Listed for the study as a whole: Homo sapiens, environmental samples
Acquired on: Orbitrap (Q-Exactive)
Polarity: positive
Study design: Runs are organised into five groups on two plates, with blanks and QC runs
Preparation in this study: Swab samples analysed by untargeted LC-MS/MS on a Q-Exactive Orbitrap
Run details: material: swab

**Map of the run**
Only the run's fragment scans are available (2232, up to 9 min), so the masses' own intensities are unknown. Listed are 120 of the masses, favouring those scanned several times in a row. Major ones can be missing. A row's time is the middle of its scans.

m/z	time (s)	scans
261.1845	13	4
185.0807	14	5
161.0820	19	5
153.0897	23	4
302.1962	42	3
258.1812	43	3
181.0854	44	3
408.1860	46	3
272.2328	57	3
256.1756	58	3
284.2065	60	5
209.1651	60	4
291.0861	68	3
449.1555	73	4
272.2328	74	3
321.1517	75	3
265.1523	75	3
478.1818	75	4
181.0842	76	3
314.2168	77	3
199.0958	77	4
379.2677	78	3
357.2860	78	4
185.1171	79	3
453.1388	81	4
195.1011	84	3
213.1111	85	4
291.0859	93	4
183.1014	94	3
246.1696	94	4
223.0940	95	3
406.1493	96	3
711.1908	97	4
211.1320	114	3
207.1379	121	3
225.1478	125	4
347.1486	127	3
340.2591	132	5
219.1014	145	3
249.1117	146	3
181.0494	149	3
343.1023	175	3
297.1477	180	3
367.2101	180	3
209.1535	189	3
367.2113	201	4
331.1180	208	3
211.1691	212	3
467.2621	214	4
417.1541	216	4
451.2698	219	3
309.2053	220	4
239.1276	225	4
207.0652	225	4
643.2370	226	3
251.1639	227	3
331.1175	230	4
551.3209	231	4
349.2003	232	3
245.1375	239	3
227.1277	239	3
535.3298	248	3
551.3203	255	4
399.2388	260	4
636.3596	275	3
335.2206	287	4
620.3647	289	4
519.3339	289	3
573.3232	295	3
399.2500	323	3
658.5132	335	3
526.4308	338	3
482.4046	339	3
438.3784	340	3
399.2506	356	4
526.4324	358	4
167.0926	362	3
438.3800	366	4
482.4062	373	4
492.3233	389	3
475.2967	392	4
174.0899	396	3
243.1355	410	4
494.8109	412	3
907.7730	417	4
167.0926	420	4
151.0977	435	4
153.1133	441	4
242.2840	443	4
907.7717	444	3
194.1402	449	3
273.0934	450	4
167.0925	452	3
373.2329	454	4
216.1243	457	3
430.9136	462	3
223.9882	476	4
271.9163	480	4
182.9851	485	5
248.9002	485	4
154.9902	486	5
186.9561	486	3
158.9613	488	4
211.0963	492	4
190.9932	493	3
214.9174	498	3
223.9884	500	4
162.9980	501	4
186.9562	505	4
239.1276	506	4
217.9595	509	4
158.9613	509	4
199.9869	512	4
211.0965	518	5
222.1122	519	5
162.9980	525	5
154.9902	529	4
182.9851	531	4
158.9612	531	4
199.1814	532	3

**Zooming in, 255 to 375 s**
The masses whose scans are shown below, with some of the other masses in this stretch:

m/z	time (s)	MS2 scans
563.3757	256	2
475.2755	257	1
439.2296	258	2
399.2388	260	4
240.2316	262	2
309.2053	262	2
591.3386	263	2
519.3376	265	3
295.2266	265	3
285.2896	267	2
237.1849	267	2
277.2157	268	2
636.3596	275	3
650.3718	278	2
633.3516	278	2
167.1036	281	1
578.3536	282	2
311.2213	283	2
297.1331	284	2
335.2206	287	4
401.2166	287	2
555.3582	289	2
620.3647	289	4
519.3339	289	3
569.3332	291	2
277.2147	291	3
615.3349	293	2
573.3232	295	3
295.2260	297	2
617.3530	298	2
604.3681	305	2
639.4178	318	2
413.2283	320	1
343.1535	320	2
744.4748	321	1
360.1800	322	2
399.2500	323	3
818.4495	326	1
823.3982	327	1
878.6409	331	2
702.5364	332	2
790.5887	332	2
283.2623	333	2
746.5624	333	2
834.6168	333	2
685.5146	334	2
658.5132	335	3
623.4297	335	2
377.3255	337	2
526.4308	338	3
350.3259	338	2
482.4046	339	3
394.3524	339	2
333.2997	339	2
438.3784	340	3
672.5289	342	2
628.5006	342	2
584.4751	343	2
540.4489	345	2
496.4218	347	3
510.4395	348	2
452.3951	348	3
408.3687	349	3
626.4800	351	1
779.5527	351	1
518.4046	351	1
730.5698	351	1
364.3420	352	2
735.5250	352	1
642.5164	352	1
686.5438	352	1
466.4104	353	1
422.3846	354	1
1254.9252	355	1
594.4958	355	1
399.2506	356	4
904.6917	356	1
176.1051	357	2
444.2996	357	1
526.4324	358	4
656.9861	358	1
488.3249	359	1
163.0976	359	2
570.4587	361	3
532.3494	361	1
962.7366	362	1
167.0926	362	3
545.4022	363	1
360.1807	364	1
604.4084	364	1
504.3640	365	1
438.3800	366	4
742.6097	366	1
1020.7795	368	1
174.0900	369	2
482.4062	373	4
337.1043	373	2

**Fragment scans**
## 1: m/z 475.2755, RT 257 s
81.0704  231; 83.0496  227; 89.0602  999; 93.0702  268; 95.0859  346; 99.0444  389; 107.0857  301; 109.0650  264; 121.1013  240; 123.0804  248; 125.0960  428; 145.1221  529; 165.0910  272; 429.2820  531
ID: By mass alone: 109.0650 C7H9O+, 107.0857 C8H11+, 99.0444 C5H7O2+, 95.0859 C7H11+, 93.0702 C7H9+, 89.0602 C4H9O2+, 83.0496 C5H7O+, 81.0704 C6H9+. Often a marker: 89.0602 (polyethylene glycol unit); isomers are possible. Tentative formulas, best first: C21H39N4O8+, score 0.15.

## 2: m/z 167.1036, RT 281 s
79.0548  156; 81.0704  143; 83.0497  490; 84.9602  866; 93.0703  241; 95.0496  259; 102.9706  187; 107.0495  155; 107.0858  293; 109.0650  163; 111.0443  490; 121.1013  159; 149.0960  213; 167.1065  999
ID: The ion is C10H15O2+. (p = 0.92).
Assigned peaks: 79.0548 C6H7+ loss of C4H8O2; 81.0704 C6H9+ loss of C4H6O2; 83.0497 C5H7O+ loss of C5H8O; 93.0703 C7H9+ loss of C3H6O2; 95.0496 C6H7O+ loss of C4H8O; 107.0495 C7H7O+ loss of C3H8O; 107.0858 C8H11+ loss of C2H4O2; 109.0650 C7H9O+ loss of C3H6O; 111.0443 C6H7O2+ loss of C4H8; 149.0960 C10H13O+ loss of H2O; 167.1065 C10H15O2+ (precursor)

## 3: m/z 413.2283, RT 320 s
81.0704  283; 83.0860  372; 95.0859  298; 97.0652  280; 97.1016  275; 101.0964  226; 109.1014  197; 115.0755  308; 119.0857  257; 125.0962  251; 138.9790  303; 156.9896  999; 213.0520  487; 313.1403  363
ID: Tentative composition C18H38O8P+. (p = 0.53).
Assigned peaks: 81.0704 C6H9+; 83.0860 C6H11+; 95.0859 C7H11+; 97.0652 C6H9O+; 97.1016 C7H13+; 101.0964 C6H13O+; 109.1014 C8H13+; 115.0755 C6H11O2+; 119.0857 C9H11+; 138.9790 C2H4O5P+; 156.9896 C2H6O6P+; 213.0520 C6H14O6P+; 313.1403 C12H26O7P+ loss of C6H12O

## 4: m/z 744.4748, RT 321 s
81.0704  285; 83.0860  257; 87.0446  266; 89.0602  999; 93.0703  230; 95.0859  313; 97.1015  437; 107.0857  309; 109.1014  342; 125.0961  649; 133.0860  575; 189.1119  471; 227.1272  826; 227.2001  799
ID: By mass alone: 133.0860 C6H13O3+, 109.1014 C8H13+, 107.0857 C8H11+, 97.1015 C7H13+, 95.0859 C7H11+, 93.0703 C7H9+, 89.0602 C4H9O2+, 87.0446 C4H7O2+, 83.0860 C6H11+, 81.0704 C6H9+. Often a marker: 133.0860 (polyethylene glycol unit), 89.0602 (polyethylene glycol unit); isomers are possible. Tentative formulas, best first: C35H70NO15+, score 0.44.

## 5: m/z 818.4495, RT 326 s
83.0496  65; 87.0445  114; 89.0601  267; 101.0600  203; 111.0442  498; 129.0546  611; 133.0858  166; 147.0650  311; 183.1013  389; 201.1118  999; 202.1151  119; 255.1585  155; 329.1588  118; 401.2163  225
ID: [M+NH4]+ of C40H64O16; best candidate, uncertain: O=C1CCCCC(=O)OCCCCOC(=O)CCCCC(=O)OCCCCOC(=O)CCCCC(=O)OCCCCOC(=O)CCCCC(=O)OCCCCO1. (p = 0.57).
Assigned peaks: 83.0496 C5H7O+; 87.0445 C4H7O2+; 89.0601 C4H9O2+; 101.0600 C5H9O2+; 111.0442 C6H7O2+; 129.0546 C6H9O3+; 133.0858 C6H13O3+; 147.0650 C6H11O4+; 183.1013 C10H15O3+; 201.1118 C10H17O4+; 255.1585 C14H23O4+; 329.1588 C16H25O7+; 401.2163 C20H33O8+
Candidates for C40H64O16 [M+NH4]+, with the chance of each: O=C1CCCCC(=O)OCCCCOC(=O)CCCCC(=O)OCCCCOC(=O)CCCCC(=O)OCCCCOC(=O)CCCCC(=O)OCCCCO1, p=0.57; none of these, p=0.43

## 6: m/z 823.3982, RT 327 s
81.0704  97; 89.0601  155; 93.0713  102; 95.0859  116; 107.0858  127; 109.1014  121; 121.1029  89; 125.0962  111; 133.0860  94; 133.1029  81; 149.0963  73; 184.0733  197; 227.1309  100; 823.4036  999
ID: By mass alone: 149.0963 C10H13O+, 133.0860 C6H13O3+, 109.1014 C8H13+, 107.0858 C8H11+, 95.0859 C7H11+, 89.0601 C4H9O2+, 81.0704 C6H9+. Often a marker: 133.0860 (polyethylene glycol unit), 89.0601 (polyethylene glycol unit); isomers are possible.

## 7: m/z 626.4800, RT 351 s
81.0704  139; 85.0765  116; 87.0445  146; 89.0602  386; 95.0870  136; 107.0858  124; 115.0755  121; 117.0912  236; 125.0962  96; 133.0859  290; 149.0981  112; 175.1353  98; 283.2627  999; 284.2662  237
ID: Tentative composition C32H68NO10+. (p = 0.62).
Assigned peaks: 81.0704 C6H9+; 87.0445 C4H7O2+; 89.0602 C4H9O2+; 107.0858 C8H11+; 115.0755 C6H11O2+; 117.0912 C6H13O2+; 133.0859 C6H13O3+; 283.2627 C18H35O2+
Candidates for C32H64O10 [M+NH4]+, with the chance of each: CCCCCCCCCCCCCCCC(=O)OCCOCCOCCOCCOCCOCCOCCOCCO, p=0.49; none of these, p=0.51

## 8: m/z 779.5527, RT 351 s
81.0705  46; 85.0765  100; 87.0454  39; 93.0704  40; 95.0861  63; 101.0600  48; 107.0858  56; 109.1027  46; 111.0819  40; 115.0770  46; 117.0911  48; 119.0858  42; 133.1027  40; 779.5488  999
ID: Tentative composition C39H80NaO13+. Another ion of the same compound would help confirm this.

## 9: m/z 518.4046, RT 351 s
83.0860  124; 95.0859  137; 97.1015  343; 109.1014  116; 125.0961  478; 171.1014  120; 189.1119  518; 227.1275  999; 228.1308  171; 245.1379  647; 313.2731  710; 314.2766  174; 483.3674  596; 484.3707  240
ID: Tentative composition C28H56NO7+.
Assigned peaks: 83.0860 C6H11+; 95.0859 C7H11+; 97.1015 C7H13+; 109.1014 C8H13+; 171.1014 C9H15O3+; 189.1119 C9H17O4+; 227.1275 C12H19O4+; 245.1379 C12H21O5+; 313.2731 C19H37O3+; 483.3674 C28H51O6+ loss of H2O + NH3

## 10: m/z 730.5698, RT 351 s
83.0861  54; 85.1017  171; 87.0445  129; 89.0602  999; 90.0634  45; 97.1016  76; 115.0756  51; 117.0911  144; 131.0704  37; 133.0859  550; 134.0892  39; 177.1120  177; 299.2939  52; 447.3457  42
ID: Tentatively CCCCCCCCCCCCCCCOCCOCCOCCOCCOCCOCCOCCOCCOCCOCCOCCO or a related isomer (C37H76O12, [M+NH4]+). (p = 0.52).
Assigned peaks: 83.0861 C6H11+; 85.1017 C6H13+; 87.0445 C4H7O2+; 89.0602 C4H9O2+; 97.1016 C7H13+; 115.0756 C6H11O2+; 117.0911 C6H13O2+; 133.0859 C6H13O3+; 177.1120 C8H17O4+; 299.2939 C19H39O2+
Candidates for C37H76O12 [M+NH4]+, with the chance of each: CCCCCCCCCCCCCCCOCCOCCOCCOCCOCCOCCOCCOCCOCCOCCOCCO, p=0.41; none of these, p=0.59

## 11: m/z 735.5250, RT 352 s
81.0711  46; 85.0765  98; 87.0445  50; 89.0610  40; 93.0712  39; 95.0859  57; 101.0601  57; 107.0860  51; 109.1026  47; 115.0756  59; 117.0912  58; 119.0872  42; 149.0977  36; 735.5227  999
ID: Appears at about the same time as scan 10, and the two masses fit one molecule, C37H76O12, as [M+NH4]+ there and [M+Na]+ here. So this ion is probably C37H76NaO12+.

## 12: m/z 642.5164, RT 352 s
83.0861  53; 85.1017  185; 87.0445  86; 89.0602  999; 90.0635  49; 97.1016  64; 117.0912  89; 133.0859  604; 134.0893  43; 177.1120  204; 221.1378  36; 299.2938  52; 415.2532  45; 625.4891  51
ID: Tentatively CCCCCCCCCCCCCCCOCCOCCOCCOCCOCCOCCOCCOCCOCCO or a related isomer (C33H68O10, [M+NH4]+). (p = 0.52). Class: Organooxygen compounds.
Assigned peaks: 83.0861 C6H11+; 85.1017 C6H13+; 87.0445 C4H7O2+; 89.0602 C4H9O2+; 97.1016 C7H13+; 117.0912 C6H13O2+; 133.0859 C6H13O3+; 177.1120 C8H17O4+; 299.2938 C19H39O2+; 415.2532 C18H39O10+; 625.4891 C33H69O10+ loss of NH3

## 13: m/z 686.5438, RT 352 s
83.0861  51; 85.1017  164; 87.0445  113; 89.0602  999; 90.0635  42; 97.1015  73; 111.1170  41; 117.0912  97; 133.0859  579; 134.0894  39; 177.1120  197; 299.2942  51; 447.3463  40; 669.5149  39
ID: Tentatively CCCCCCCCCCCCCCCOCCOCCOCCOCCOCCOCCOCCOCCOCCOCCO or a related isomer (C35H72O11, [M+NH4]+). (p = 0.52).
Assigned peaks: 83.0861 C6H11+; 85.1017 C6H13+; 87.0445 C4H7O2+; 89.0602 C4H9O2+; 97.1015 C7H13+; 111.1170 C8H15+; 117.0912 C6H13O2+; 133.0859 C6H13O3+; 177.1120 C8H17O4+; 299.2942 C19H39O2+
Candidates for C35H72O11 [M+NH4]+, with the chance of each: CCCCCCCCCCCCCCCOCCOCCOCCOCCOCCOCCOCCOCCOCCOCCO, p=0.40; none of these, p=0.60

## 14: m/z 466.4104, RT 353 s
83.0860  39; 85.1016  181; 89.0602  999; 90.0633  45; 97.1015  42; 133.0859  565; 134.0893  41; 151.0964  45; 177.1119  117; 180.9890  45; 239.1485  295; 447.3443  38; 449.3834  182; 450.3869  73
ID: Tentatively CCCCCCCCCCCCCCCOCCOCCOCCOCCOCCO or a related isomer (C25H52O6, [M+NH4]+). (p = 0.54).
Assigned peaks: 85.1016 C6H13+; 97.1015 C7H13+; 151.0964 C6H15O4+; 239.1485 C10H23O6+; 449.3834 C25H53O6+ loss of NH3

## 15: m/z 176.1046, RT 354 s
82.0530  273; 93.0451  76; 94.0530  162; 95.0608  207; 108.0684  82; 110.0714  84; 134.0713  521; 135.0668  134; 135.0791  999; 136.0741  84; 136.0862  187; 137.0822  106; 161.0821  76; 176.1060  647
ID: By mass alone: 137.0822 C6H9N4+, 136.0862 C7H10N3+, 134.0713 C7H8N3+.

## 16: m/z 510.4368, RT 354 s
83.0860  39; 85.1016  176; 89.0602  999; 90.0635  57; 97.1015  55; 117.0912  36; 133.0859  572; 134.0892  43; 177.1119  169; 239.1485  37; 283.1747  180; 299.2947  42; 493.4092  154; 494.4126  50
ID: Tentatively CCCCCCCCCCCCCCCOCCOCCOCCOCCOCCOCCO or a related isomer (C27H56O7, [M+NH4]+). (p = 0.51). Class: Organooxygen compounds.
Assigned peaks: 85.1016 C6H13+; 97.1015 C7H13+; 283.1747 C12H27O7+; 493.4092 C27H57O7+ loss of NH3

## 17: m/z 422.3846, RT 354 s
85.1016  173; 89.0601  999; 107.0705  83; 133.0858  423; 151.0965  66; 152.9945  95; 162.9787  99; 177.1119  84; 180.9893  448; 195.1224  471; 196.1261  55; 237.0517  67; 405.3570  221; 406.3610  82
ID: Tentatively 2-[2-[2-(2-pentadecoxyethoxy)ethoxy]ethoxy]ethanol, CCCCCCCCCCCCCCCOCCOCCOCCOCCO or a related isomer (C23H48O5, [M+NH4]+). (p = 0.50).
Assigned peaks: 85.1016 C6H13+; 107.0705 C4H11O3+; 151.0965 C6H15O4+; 195.1224 C8H19O5+; 405.3570 C23H49O5+ loss of NH3
Candidates for C23H48O5 [M+NH4]+, with the chance of each: 2-[2-[2-(2-pentadecoxyethoxy)ethoxy]ethoxy]ethanol, CCCCCCCCCCCCCCCOCCOCCOCCOCCO, p=0.42; none of these, p=0.58

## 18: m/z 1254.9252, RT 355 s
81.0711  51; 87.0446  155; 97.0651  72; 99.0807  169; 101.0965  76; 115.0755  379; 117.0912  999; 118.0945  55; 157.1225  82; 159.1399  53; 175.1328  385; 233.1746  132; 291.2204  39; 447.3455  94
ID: [M+NH4]+ of C63H128O22, probably CC(O)COC(C)COC(C)COC(C)COC(C)COC(C)COC(C)COC(C)COC(C)COC(C)COC(C)COC(C)COC(C)COC(C)COC(C)COC(C)COC(C)COC(C)COC(C)COC(C)COC(C)CO. (p = 0.77).
Assigned peaks: 87.0446 C4H7O2+; 97.0651 C6H9O+; 99.0807 C6H11O+; 101.0965 C6H13O+; 115.0755 C6H11O2+; 117.0912 C6H13O2+; 157.1225 C9H17O2+; 175.1328 C9H19O3+; 233.1746 C12H25O4+; 447.3455 C28H47O4+
Candidates for C63H128O22 [M+NH4]+, with the chance of each: CC(O)COC(C)COC(C)COC(C)COC(C)COC(C)COC(C)COC(C)COC(C)COC(C)COC(C)COC(C)COC(C)COC(C)COC(C)COC(C)COC(C)COC(C)COC(C)COC(C)COC(C)CO, p=0.77; none of these, p=0.23

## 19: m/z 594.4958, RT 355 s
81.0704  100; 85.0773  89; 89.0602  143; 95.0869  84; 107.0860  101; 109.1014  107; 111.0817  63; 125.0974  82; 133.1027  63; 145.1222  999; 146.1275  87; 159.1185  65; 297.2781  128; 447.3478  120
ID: By mass alone: 109.1014 C8H13+, 107.0860 C8H11+, 89.0602 C4H9O2+, 81.0704 C6H9+.

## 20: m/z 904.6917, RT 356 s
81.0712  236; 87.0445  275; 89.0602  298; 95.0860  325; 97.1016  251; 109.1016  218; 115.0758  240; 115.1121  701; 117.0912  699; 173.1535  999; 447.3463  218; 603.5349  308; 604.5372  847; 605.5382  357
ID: Ion C46H98NO15+, likely [M+NH4]+ of C46H94O15; structure open. This scan alone may not settle the call. (p = 0.82).
Assigned peaks: 87.0445 C4H7O2+; 89.0602 C4H9O2+; 95.0860 C7H11+; 97.1016 C7H13+; 109.1016 C8H13+; 115.0758 C6H11O2+; 115.1121 C7H15O+; 117.0912 C6H13O2+; 173.1535 C10H21O2+; 447.3463 C28H47O4+
Candidates for C46H94O15 [M+NH4]+, with the chance of each: CCCCCCCCCCCCCCCCCCOCCOCCOCCOCCOCCOCCOCCOCCOCCOCCOCCOCCOCCOCCO, p=0.39; none of these, p=0.61

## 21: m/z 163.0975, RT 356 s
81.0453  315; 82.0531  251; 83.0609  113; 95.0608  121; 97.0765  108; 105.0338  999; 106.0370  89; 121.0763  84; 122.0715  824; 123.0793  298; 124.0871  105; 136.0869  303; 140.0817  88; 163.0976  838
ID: The ion is C8H11N4+. (p = 1.00).
Assigned peaks: 81.0453 C4H5N2+ loss of C4H6N2; 83.0609 C4H7N2+ loss of C4H4N2; 95.0608 C5H7N2+ loss of C3H4N2; 97.0765 C5H9N2+ loss of C3H2N2; 121.0763 C7H9N2+ loss of CH2N2; 122.0715 C6H8N3+ loss of C2H3N; 124.0871 C6H10N3+ loss of C2HN; 136.0869 C7H10N3+ loss of HCN; 163.0976 C8H11N4+ (precursor)

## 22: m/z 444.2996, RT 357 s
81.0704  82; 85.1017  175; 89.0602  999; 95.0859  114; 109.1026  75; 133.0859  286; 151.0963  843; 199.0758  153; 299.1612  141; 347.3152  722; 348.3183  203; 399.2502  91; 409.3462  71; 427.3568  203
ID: Tentatively 2-[2-(2-tetradecoxyethoxy)ethoxy]ethyl hydrogen sulfate, CCCCCCCCCCCCCCOCCOCCOCCOS(=O)(=O)O or a related isomer (C20H42O7S, [M+NH4]+). (p = 0.57).
Assigned peaks: 81.0704 C6H9+; 85.1017 C6H13+; 89.0602 C4H9O2+; 95.0859 C7H11+; 133.0859 C6H13O3+; 151.0963 C6H15O4+; 347.3152 C20H43O4+ loss of H3NO3S

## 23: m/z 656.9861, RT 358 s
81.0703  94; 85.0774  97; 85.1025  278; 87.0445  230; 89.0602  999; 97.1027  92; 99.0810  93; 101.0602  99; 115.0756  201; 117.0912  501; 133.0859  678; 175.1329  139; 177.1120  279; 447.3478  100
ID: By mass alone: 133.0859 C6H13O3+, 117.0912 C6H13O2+, 115.0756 C6H11O2+, 101.0602 C5H9O2+, 99.0810 C6H11O+, 89.0602 C4H9O2+, 87.0445 C4H7O2+, 81.0703 C6H9+. Often a marker: 133.0859 (polyethylene glycol unit), 89.0602 (polyethylene glycol unit); isomers are possible.

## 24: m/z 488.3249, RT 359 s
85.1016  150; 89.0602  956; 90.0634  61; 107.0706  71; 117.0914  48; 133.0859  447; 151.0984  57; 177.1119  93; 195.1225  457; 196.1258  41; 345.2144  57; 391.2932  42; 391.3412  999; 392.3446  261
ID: [M+NH4]+ of C22H46O8S; probably CCCCCCCCCCCCCCOCCOCCOCCOCCOS(=O)(=O)O or a near isomer. (p = 0.73).
Assigned peaks: 85.1016 C6H13+; 89.0602 C4H9O2+; 107.0706 C4H11O3+; 117.0914 C6H13O2+; 133.0859 C6H13O3+; 177.1119 C8H17O4+; 195.1225 C8H19O5+; 391.3412 C22H47O5+ loss of H3NO3S

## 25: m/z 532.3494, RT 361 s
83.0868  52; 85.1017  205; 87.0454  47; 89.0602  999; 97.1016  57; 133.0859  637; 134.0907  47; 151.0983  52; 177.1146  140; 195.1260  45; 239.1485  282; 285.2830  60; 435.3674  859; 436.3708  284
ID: Tentatively CCCCCCCCCCCCCCOCCOCCOCCOCCOCCOS(=O)(=O)O or a related isomer (C24H50O9S, [M+NH4]+). (p = 0.59).
Assigned peaks: 85.1017 C6H13+; 89.0602 C4H9O2+; 97.1016 C7H13+; 133.0859 C6H13O3+; 177.1146 C11H15NO+•; 239.1485 C10H23O6+; 435.3674 C24H51O6+ loss of H3NO3S

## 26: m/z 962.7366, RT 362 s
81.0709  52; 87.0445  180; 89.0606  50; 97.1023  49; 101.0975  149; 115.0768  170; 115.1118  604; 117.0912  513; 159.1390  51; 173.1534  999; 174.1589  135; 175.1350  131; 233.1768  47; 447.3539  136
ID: Tentative composition C49H104NO16+. (p = 0.50).
Assigned peaks: 81.0709 C6H9+; 87.0445 C4H7O2+; 89.0606 C4H9O2+; 115.1118 C7H15O+; 117.0912 C6H13O2+; 173.1534 C10H21O2+; 175.1350 C12H17N+•
Candidates for C49H100O16 [M+NH4]+, with the chance of each: CCCCOCC(C)OCC(C)OCC(C)OCC(C)OCC(C)OCC(C)OCC(C)OCC(C)OCC(C)OCC(C)OCC(C)OCC(C)OCC(C)OCC(C)OCC(C)O (in silico), p=0.13; none of these, p=0.87

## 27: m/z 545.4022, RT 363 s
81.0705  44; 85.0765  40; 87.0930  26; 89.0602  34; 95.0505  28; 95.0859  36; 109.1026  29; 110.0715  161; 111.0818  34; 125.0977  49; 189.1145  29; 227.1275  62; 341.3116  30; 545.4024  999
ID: Tentative composition C28H58NaO8+. Another ion of the same compound would help confirm this.

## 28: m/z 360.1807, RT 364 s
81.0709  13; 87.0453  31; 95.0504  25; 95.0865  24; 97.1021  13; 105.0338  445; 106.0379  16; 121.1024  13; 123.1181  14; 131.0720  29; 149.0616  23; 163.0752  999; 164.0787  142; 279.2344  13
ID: Tentative composition C20H26NO5+. Another ion of the same compound would help confirm this. (p = 0.89).
Assigned peaks: 105.0338 C7H5O+; 163.0752 C10H11O2+ loss of C10H15NO3

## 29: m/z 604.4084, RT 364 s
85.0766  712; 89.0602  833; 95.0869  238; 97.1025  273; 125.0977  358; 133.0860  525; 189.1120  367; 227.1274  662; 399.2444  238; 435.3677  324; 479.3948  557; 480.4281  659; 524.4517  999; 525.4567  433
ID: Mass differences fit SO3 to 524.4517. By mass alone: 133.0860 C6H13O3+, 89.0602 C4H9O2+, 85.0766 C4H9N2+. Often a marker: 133.0860 (polyethylene glycol unit), 89.0602 (polyethylene glycol unit); isomers are possible.

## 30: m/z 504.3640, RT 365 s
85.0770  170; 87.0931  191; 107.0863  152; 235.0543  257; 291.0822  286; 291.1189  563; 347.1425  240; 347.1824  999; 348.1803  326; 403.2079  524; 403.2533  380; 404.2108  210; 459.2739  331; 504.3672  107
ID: By mass alone: 107.0863 C8H11+.

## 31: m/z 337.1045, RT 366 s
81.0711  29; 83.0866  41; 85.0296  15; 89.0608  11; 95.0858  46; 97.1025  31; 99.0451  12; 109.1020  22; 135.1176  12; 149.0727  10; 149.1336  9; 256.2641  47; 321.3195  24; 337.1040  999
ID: Tentative composition C18H18NaO5+. This scan alone may not settle the call.

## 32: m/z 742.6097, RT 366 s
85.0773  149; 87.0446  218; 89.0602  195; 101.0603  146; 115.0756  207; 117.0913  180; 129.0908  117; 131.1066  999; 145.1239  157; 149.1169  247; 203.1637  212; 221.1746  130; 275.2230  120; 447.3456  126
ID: By mass alone: 149.1169 C7H17O3+, 117.0913 C6H13O2+, 115.0756 C6H11O2+, 101.0603 C5H9O2+, 89.0602 C4H9O2+, 87.0446 C4H7O2+. Often a marker: 89.0602 (polyethylene glycol unit); isomers are possible. Tentative formulas, best first: C43H85NO6P+, score 0.48.

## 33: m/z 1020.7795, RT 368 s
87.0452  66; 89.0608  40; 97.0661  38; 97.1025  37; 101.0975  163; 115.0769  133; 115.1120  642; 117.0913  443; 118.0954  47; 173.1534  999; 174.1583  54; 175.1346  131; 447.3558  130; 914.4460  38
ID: Tentative composition C52H110NO17+. This scan alone may not settle the call. (p = 0.74).
Assigned peaks: 115.1120 C7H15O+; 117.0913 C6H13O2+; 173.1534 C10H21O2+

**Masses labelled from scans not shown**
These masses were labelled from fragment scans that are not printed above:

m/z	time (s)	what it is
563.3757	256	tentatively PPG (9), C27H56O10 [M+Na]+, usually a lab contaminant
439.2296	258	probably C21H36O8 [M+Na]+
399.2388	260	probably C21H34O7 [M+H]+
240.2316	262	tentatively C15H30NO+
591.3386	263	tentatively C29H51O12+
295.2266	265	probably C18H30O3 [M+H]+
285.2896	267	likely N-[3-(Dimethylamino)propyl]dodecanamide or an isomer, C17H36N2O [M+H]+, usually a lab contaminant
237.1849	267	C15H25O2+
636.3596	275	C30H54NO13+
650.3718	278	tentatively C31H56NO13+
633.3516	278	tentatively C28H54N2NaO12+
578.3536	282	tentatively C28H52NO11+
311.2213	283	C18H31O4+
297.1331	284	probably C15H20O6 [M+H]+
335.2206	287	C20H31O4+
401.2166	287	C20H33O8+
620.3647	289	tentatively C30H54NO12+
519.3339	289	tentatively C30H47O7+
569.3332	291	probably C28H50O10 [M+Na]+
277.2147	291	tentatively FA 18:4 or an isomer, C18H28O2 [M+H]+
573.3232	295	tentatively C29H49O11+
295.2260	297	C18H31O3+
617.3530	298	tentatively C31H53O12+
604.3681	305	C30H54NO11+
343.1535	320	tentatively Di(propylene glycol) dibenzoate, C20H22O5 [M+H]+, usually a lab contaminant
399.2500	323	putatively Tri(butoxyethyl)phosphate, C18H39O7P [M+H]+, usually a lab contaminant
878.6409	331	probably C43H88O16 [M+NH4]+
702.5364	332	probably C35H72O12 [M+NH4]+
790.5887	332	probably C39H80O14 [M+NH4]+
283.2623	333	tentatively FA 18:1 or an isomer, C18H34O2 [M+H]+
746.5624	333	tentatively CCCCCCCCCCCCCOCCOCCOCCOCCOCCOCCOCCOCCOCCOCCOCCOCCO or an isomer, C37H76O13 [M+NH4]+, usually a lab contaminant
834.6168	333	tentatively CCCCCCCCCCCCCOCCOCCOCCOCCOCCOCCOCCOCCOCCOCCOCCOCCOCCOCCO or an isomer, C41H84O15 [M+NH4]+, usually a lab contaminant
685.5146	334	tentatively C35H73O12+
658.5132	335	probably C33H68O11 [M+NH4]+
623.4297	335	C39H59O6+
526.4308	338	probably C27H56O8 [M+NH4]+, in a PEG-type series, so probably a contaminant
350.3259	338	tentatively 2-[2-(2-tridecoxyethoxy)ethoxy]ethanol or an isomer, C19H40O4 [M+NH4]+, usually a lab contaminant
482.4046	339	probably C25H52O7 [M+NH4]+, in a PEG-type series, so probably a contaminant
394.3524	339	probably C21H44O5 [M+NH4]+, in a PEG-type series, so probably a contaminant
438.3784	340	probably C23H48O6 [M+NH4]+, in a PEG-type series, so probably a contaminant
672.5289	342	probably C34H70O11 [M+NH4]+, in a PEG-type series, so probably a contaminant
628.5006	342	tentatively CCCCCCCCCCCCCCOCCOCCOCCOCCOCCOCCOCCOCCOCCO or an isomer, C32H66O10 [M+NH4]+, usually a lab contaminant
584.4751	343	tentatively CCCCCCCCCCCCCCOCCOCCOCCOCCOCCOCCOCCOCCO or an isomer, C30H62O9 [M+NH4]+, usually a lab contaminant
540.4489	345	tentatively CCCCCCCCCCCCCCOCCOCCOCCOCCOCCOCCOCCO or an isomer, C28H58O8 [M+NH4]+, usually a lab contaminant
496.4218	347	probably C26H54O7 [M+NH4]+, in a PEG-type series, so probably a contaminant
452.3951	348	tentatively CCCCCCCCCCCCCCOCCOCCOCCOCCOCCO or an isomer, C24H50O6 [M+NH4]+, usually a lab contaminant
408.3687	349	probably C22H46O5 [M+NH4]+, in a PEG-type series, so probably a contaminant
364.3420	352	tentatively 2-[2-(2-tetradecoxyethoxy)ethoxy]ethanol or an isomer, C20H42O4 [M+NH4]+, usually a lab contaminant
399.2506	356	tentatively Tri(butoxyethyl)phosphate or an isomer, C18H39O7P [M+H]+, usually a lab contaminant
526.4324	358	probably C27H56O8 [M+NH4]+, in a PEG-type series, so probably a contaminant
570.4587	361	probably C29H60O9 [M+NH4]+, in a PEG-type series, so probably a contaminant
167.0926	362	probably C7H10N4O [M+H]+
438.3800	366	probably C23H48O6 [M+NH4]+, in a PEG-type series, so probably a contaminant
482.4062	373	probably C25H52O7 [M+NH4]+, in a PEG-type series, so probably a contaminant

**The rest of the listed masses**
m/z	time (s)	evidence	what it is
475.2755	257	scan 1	unlabelled
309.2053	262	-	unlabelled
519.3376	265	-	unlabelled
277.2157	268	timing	probably [M+H-H2O]+ of the molecule that gives 295.2266 (C18H30O3)
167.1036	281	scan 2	C10H15O2+
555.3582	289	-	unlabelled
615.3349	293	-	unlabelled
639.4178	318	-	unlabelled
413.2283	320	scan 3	tentatively C18H38O8P+
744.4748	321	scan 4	unlabelled
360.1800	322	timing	probably [M+NH4]+ of the molecule that gives 343.1535 (tentatively Di(propylene glycol) dibenzoate), usually a lab contaminant
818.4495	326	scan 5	tentatively O=C1CCCCC(=O)OCCCCOC(=O)CCCCC(=O)OCCCCOC(=O)CCCCC(=O)OCCCCOC(=O)CCCCC(=O)OCCCCO1, C40H64O16 [M+NH4]+, usually a lab contaminant
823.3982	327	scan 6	unlabelled
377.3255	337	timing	probably [M+H]+ of the molecule that gives 394.3524 (C21H44O5), in a PEG-type series, so probably a contaminant
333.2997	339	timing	probably [M+H]+ of the molecule that gives 350.3259 (tentatively 2-[2-(2-tridecoxyethoxy)ethoxy]ethanol or an isomer), usually a lab contaminant
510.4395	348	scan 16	tentatively CCCCCCCCCCCCCCCOCCOCCOCCOCCOCCOCCO or an isomer, C27H56O7 [M+NH4]+, usually a lab contaminant
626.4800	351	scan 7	tentatively C32H68NO10+
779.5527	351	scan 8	tentatively C39H80NaO13+
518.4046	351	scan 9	tentatively C28H56NO7+
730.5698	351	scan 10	tentatively CCCCCCCCCCCCCCCOCCOCCOCCOCCOCCOCCOCCOCCOCCOCCOCCO or an isomer, C37H76O12 [M+NH4]+, usually a lab contaminant
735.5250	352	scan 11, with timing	probably [M+Na]+ of the molecule that gives 730.5698 (C37H76O12), usually a lab contaminant
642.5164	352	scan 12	tentatively CCCCCCCCCCCCCCCOCCOCCOCCOCCOCCOCCOCCOCCOCCO or an isomer, C33H68O10 [M+NH4]+, usually a lab contaminant
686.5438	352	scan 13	tentatively CCCCCCCCCCCCCCCOCCOCCOCCOCCOCCOCCOCCOCCOCCOCCO or an isomer, C35H72O11 [M+NH4]+, usually a lab contaminant
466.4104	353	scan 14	tentatively CCCCCCCCCCCCCCCOCCOCCOCCOCCOCCO or an isomer, C25H52O6 [M+NH4]+, usually a lab contaminant
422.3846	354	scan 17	tentatively 2-[2-[2-(2-pentadecoxyethoxy)ethoxy]ethoxy]ethanol or an isomer, C23H48O5 [M+NH4]+, usually a lab contaminant
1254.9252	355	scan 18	likely CC(O)COC(C)COC(C)COC(C)COC(C)COC(C)COC(C)COC(C)COC(C)COC(C)COC(C)COC(C)COC(C)COC(C)COC(C)COC(C)COC(C)COC(C)COC(C)COC(C)COC(C)CO, C63H128O22 [M+NH4]+, usually a lab contaminant
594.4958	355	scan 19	unlabelled
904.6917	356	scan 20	probably C46H94O15 [M+NH4]+
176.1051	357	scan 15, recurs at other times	unlabelled (perhaps background, or a peak's tail)
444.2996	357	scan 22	tentatively 2-[2-(2-tetradecoxyethoxy)ethoxy]ethyl hydrogen sulfate or an isomer, C20H42O7S [M+NH4]+, usually a lab contaminant
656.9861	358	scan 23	unlabelled
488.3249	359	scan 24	likely CCCCCCCCCCCCCCOCCOCCOCCOCCOS(=O)(=O)O or an isomer, C22H46O8S [M+NH4]+, usually a lab contaminant
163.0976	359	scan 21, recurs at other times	C8H11N4+ (perhaps background, or a peak's tail)
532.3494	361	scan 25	tentatively CCCCCCCCCCCCCCOCCOCCOCCOCCOCCOS(=O)(=O)O or an isomer, C24H50O9S [M+NH4]+, usually a lab contaminant
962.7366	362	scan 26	tentatively C49H104NO16+
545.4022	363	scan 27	tentatively C28H58NaO8+
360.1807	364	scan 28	tentatively C20H26NO5+
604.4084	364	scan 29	unlabelled
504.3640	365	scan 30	unlabelled
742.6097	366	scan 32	unlabelled
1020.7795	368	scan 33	tentatively C52H110NO17+
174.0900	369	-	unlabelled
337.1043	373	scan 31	tentatively C18H18NaO5+

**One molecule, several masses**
- At 265 s, 2 masses probably come from one molecule, C18H30O3: 295.2266 [M+H]+ and 277.2157 [M+H-H2O]+.
- At 320 s, 2 masses probably come from one molecule, tentatively Di(propylene glycol) dibenzoate (C20H22O5), usually a lab contaminant: 343.1535 [M+H]+ and 360.1800 [M+NH4]+.
- At 338 s, 2 masses probably come from one molecule, tentatively 2-[2-(2-tridecoxyethoxy)ethoxy]ethanol or an isomer (C19H40O4), usually a lab contaminant: 350.3259 [M+NH4]+ and 333.2997 [M+H]+.
- At 339 s, 2 masses probably come from one molecule, C21H44O5, in a PEG-type series, so probably a contaminant: 394.3524 [M+NH4]+ and 377.3255 [M+H]+.
- At 351 s, 2 masses probably come from one molecule, tentatively CCCCCCCCCCCCCCCOCCOCCOCCOCCOCCOCCOCCOCCOCCOCCOCCO or an isomer (C37H76O12), usually a lab contaminant: 730.5698 [M+NH4]+ and 735.5250 [M+Na]+.